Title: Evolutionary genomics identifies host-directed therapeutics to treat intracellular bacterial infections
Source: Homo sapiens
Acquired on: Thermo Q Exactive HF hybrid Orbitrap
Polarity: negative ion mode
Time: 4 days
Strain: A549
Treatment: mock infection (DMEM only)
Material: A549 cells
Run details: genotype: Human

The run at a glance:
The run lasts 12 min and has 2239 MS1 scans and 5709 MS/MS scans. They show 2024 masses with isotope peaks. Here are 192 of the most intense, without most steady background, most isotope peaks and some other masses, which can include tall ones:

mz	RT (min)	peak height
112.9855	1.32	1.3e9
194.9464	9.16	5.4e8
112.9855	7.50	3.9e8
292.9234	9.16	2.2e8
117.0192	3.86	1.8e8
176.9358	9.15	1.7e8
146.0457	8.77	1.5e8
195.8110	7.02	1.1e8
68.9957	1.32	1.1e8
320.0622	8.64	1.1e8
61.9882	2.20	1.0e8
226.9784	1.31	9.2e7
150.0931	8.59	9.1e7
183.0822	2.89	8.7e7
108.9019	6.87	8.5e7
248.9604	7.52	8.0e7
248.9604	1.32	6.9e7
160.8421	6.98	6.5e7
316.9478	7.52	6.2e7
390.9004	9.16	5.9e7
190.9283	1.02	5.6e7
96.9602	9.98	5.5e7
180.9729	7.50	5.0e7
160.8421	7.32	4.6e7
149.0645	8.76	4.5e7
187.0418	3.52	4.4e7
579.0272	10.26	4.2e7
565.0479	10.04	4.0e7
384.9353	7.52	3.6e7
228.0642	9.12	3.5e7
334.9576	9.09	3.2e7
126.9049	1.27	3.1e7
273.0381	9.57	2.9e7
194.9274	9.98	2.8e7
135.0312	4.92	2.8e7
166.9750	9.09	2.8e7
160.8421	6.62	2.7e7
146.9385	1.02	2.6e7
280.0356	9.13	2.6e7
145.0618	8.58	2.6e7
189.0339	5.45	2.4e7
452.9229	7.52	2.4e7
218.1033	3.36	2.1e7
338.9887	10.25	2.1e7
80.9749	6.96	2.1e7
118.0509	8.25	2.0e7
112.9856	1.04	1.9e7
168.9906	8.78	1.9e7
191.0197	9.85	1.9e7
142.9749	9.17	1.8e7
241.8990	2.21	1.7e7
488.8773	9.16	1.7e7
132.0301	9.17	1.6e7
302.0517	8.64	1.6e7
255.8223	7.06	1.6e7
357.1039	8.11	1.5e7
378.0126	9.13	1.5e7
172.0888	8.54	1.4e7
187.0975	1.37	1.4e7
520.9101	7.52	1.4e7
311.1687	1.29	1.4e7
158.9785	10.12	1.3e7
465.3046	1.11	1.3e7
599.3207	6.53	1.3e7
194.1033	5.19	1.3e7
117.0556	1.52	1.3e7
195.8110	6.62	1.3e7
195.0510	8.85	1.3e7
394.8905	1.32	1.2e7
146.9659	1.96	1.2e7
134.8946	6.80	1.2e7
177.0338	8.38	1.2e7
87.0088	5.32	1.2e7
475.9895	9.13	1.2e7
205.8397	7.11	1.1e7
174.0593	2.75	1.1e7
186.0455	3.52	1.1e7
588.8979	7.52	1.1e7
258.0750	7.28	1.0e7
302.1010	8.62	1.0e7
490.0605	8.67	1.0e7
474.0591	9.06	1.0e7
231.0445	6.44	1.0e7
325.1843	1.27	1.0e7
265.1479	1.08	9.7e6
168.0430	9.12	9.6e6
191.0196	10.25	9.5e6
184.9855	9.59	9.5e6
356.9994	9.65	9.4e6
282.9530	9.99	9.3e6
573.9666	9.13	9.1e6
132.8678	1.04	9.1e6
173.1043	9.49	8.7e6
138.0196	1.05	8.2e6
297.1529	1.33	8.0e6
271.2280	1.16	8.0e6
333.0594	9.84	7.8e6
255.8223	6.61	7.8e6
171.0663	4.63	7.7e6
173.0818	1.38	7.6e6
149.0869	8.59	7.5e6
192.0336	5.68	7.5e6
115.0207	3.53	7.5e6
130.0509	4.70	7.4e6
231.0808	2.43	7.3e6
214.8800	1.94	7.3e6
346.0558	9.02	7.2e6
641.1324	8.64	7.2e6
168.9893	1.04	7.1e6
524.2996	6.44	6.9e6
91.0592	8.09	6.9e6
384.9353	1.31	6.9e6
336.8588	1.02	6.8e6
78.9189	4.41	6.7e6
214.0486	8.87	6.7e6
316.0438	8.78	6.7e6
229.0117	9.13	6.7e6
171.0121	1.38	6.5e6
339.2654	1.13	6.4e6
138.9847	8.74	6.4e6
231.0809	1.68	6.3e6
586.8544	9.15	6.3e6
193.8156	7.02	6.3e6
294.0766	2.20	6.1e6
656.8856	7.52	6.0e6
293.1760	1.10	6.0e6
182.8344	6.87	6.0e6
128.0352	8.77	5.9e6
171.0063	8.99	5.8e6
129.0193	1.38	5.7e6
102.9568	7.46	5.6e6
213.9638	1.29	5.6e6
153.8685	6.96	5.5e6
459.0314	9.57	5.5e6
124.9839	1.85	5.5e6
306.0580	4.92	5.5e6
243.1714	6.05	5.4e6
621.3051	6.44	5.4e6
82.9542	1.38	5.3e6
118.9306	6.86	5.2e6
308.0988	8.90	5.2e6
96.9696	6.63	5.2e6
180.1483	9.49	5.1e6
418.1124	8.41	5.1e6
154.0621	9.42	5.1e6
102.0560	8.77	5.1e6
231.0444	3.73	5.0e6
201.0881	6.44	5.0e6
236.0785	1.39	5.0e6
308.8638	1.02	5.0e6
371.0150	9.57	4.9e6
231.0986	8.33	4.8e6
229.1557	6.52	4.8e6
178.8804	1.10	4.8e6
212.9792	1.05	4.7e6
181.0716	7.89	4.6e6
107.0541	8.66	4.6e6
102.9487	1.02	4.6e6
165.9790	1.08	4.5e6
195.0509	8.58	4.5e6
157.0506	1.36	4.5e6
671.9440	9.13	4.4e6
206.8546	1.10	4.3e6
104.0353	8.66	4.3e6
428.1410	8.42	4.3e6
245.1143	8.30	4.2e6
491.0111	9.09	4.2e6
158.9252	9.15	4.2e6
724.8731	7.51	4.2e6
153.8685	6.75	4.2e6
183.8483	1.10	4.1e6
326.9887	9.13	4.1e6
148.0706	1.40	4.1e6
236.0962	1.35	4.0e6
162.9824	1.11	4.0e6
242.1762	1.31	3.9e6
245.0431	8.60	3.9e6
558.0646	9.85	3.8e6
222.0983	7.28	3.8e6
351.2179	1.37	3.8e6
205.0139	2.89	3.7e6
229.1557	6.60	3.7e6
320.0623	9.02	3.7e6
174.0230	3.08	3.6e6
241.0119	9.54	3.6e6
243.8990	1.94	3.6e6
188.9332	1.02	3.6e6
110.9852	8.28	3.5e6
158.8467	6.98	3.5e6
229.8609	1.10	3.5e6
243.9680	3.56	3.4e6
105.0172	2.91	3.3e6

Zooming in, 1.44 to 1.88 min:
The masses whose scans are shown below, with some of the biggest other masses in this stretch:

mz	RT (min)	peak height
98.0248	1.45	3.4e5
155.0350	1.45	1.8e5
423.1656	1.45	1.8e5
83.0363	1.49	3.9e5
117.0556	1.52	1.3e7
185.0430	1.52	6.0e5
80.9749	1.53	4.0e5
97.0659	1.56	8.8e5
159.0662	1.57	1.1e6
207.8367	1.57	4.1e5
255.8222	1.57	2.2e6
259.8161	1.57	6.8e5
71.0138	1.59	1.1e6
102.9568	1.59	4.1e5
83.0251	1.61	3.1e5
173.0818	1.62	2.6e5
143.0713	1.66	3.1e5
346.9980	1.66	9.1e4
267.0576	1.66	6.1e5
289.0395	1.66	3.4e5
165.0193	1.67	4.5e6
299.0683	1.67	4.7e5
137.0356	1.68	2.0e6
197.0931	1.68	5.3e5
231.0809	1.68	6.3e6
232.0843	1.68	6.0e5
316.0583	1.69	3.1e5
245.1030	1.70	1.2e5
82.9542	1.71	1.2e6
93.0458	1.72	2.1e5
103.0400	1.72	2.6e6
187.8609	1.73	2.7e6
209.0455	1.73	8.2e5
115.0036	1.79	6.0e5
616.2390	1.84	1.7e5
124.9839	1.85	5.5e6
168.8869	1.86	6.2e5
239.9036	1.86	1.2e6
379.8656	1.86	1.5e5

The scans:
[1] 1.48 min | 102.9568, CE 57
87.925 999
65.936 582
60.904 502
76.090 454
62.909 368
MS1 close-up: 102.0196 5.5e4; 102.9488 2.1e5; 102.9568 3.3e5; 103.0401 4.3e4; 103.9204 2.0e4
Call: Reads as inorganic or metal-containing ion.

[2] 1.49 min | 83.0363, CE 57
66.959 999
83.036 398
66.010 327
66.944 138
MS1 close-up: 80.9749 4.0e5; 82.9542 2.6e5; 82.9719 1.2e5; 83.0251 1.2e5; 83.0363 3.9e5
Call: Likely formula C2H4N4 ([M-H]-, ion C2H3N4-). The spectrum may be mixed.

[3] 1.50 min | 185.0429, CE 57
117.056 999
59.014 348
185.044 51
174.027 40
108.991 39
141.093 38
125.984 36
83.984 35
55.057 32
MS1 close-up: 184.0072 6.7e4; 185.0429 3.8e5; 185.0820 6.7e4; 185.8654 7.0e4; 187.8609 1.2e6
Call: Tentative composition C6H10NaO5-. This ion alone may not settle the call.

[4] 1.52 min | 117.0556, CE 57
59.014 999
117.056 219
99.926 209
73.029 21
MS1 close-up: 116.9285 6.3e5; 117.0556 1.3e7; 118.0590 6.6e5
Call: The ion is C5H9O3-.

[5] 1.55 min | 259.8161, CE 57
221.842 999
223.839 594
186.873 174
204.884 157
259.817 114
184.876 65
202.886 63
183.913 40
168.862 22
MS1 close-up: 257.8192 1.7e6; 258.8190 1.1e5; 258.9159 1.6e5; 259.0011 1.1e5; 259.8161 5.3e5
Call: Reads as inorganic or metal-containing ion.

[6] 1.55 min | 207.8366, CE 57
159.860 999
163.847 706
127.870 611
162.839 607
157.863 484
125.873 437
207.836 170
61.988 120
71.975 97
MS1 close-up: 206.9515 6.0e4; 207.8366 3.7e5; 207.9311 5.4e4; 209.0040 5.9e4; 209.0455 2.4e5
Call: Reads as inorganic or metal-containing ion.

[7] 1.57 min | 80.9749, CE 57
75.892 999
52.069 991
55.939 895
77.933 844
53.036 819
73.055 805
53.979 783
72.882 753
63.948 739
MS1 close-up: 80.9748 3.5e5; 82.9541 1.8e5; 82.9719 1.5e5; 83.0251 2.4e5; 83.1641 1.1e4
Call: Reads as inorganic or metal-containing ion.

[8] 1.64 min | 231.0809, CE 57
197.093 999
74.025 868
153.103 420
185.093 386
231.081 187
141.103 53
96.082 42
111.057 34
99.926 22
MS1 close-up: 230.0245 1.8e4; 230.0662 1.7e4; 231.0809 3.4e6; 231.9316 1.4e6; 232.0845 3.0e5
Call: The ion is C9H15N2O3S-. Likely class: Carboxylic acids and derivatives.

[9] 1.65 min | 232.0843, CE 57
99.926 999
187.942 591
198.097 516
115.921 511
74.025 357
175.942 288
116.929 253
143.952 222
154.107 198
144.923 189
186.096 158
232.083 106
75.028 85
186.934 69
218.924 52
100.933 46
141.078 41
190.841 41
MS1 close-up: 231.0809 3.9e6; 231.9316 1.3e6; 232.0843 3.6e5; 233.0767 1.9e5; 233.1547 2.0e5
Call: The ion is C9H15N2O3S-. The selected precursor is its M+1 isotope peak. The spectrum may be mixed.

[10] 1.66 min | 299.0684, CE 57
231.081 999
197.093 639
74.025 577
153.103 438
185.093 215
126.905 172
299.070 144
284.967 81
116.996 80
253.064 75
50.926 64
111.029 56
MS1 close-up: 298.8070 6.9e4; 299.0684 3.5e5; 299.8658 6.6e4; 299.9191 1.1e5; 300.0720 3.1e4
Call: Elutes with scan 8, and the two masses fit one molecule, C9H16N2O3S, as [M-H]- there and [M-H+HCOONa]- here. The ion is then C10H16N2NaO5S-.

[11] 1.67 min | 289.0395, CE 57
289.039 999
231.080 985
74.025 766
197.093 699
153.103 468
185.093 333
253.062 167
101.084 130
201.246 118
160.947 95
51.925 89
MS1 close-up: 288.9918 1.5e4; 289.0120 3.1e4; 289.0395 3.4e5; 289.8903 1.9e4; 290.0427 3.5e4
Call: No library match. No confident formula. Mass differences fit HCl to 253.062.

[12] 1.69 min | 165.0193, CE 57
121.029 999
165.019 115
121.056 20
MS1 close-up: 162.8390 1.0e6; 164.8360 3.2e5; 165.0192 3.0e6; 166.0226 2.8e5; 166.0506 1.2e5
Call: Likely formula C8H6O4 ([M-H]-, ion C8H5O4-).

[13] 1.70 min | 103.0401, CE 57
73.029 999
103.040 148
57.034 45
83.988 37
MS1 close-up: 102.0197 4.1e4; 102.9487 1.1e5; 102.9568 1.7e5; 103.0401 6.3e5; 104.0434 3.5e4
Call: The ion is C4H7O3-.

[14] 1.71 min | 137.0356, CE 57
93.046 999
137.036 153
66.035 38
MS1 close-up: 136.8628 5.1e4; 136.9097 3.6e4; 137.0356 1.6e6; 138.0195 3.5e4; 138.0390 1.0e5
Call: Likely formula C6H6N2O2 ([M-H]-, ion C6H5N2O2-).
Possible structures for C6H6N2O2 [M-H]- (probability): 2-aminonicotinic acid, Nc1ncccc1C(=O)O 0.31 | 6-aminonicotinic acid, Nc1ccc(C(=O)O)cn1 0.06 | Urocanic acid, O=C(O)C=Cc1cnc[nH]1 0.04 | something else 0.59

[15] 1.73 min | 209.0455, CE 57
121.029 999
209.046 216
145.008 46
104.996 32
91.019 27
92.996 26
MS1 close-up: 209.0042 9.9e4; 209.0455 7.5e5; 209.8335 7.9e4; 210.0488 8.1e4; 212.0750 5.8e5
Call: Likely formula C10H10O5 ([M-H]-, ion C10H9O5-). This scan alone may not settle the call.
Possible structures for C10H10O5 [M-H]- (probability): 4-[(2-hydroxyethoxy)carbonyl]benzoic acid, O=C(O)c1ccc(C(=O)OCCO)cc1 0.33 | something else 0.67

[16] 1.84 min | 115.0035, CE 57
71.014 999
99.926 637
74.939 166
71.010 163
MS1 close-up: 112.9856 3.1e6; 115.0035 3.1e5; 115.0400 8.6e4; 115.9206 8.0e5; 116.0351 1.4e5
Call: The ion is C4H3O4-.

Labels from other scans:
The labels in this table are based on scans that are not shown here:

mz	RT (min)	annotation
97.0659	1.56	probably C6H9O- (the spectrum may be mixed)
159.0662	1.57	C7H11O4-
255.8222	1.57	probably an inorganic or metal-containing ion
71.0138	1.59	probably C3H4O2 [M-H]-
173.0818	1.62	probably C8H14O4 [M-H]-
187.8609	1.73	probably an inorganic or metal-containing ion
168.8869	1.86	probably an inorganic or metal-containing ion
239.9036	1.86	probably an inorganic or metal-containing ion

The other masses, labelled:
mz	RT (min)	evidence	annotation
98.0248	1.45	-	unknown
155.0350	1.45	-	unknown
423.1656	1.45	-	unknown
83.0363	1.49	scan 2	probably C2H4N4 [M-H]- (the spectrum may be mixed)
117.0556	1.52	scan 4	C5H9O3-
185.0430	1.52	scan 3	tentatively C6H10NaO5-
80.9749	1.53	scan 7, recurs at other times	probably an inorganic or metal-containing ion (perhaps background, or a peak's tail)
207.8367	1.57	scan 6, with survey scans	probably an isotope peak of 205.8396
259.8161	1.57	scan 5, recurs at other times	probably an inorganic or metal-containing ion (perhaps background, or a peak's tail)
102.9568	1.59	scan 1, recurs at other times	probably an inorganic or metal-containing ion (perhaps background, or a peak's tail)
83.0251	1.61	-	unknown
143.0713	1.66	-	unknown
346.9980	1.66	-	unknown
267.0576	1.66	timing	probably [M+Cl]- of the molecule that gives 231.0809 (C9H16N2O3S)
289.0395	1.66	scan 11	unknown
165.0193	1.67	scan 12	probably C8H6O4 [M-H]-
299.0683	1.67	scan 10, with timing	probably [M-H+HCOONa]- of the molecule that gives 231.0809 (C9H16N2O3S)
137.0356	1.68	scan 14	probably C6H6N2O2 [M-H]-
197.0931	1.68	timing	probably an in-source fragment of the molecule that gives 231.0809 (C9H16N2O3S)
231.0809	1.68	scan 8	C9H15N2O3S-, which with 267.0576, 299.0683 and 197.0931 fits [M-H]- of C9H16N2O3S
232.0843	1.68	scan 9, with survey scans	probably an isotope peak of 231.0809
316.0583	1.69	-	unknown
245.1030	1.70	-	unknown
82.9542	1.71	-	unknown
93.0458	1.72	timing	probably an in-source fragment of the molecule that gives 137.0356 (C6H6N2O2)
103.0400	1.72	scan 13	C4H7O3-
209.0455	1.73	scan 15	probably C10H10O5 [M-H]-
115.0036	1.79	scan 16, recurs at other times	C4H3O4- (perhaps background, or a peak's tail)
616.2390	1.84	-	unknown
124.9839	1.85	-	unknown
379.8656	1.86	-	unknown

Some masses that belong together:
- At 1.68 min, 2 masses probably come from one molecule, C6H6N2O2: 137.0356 [M-H]- and 93.0458 fragment.
- At 1.68 min, 4 masses probably come from one molecule, C9H16N2O3S: 231.0809 [M-H]-, 267.0576 [M+Cl]-, 299.0683 [M-H+HCOONa]- and 197.0931 fragment.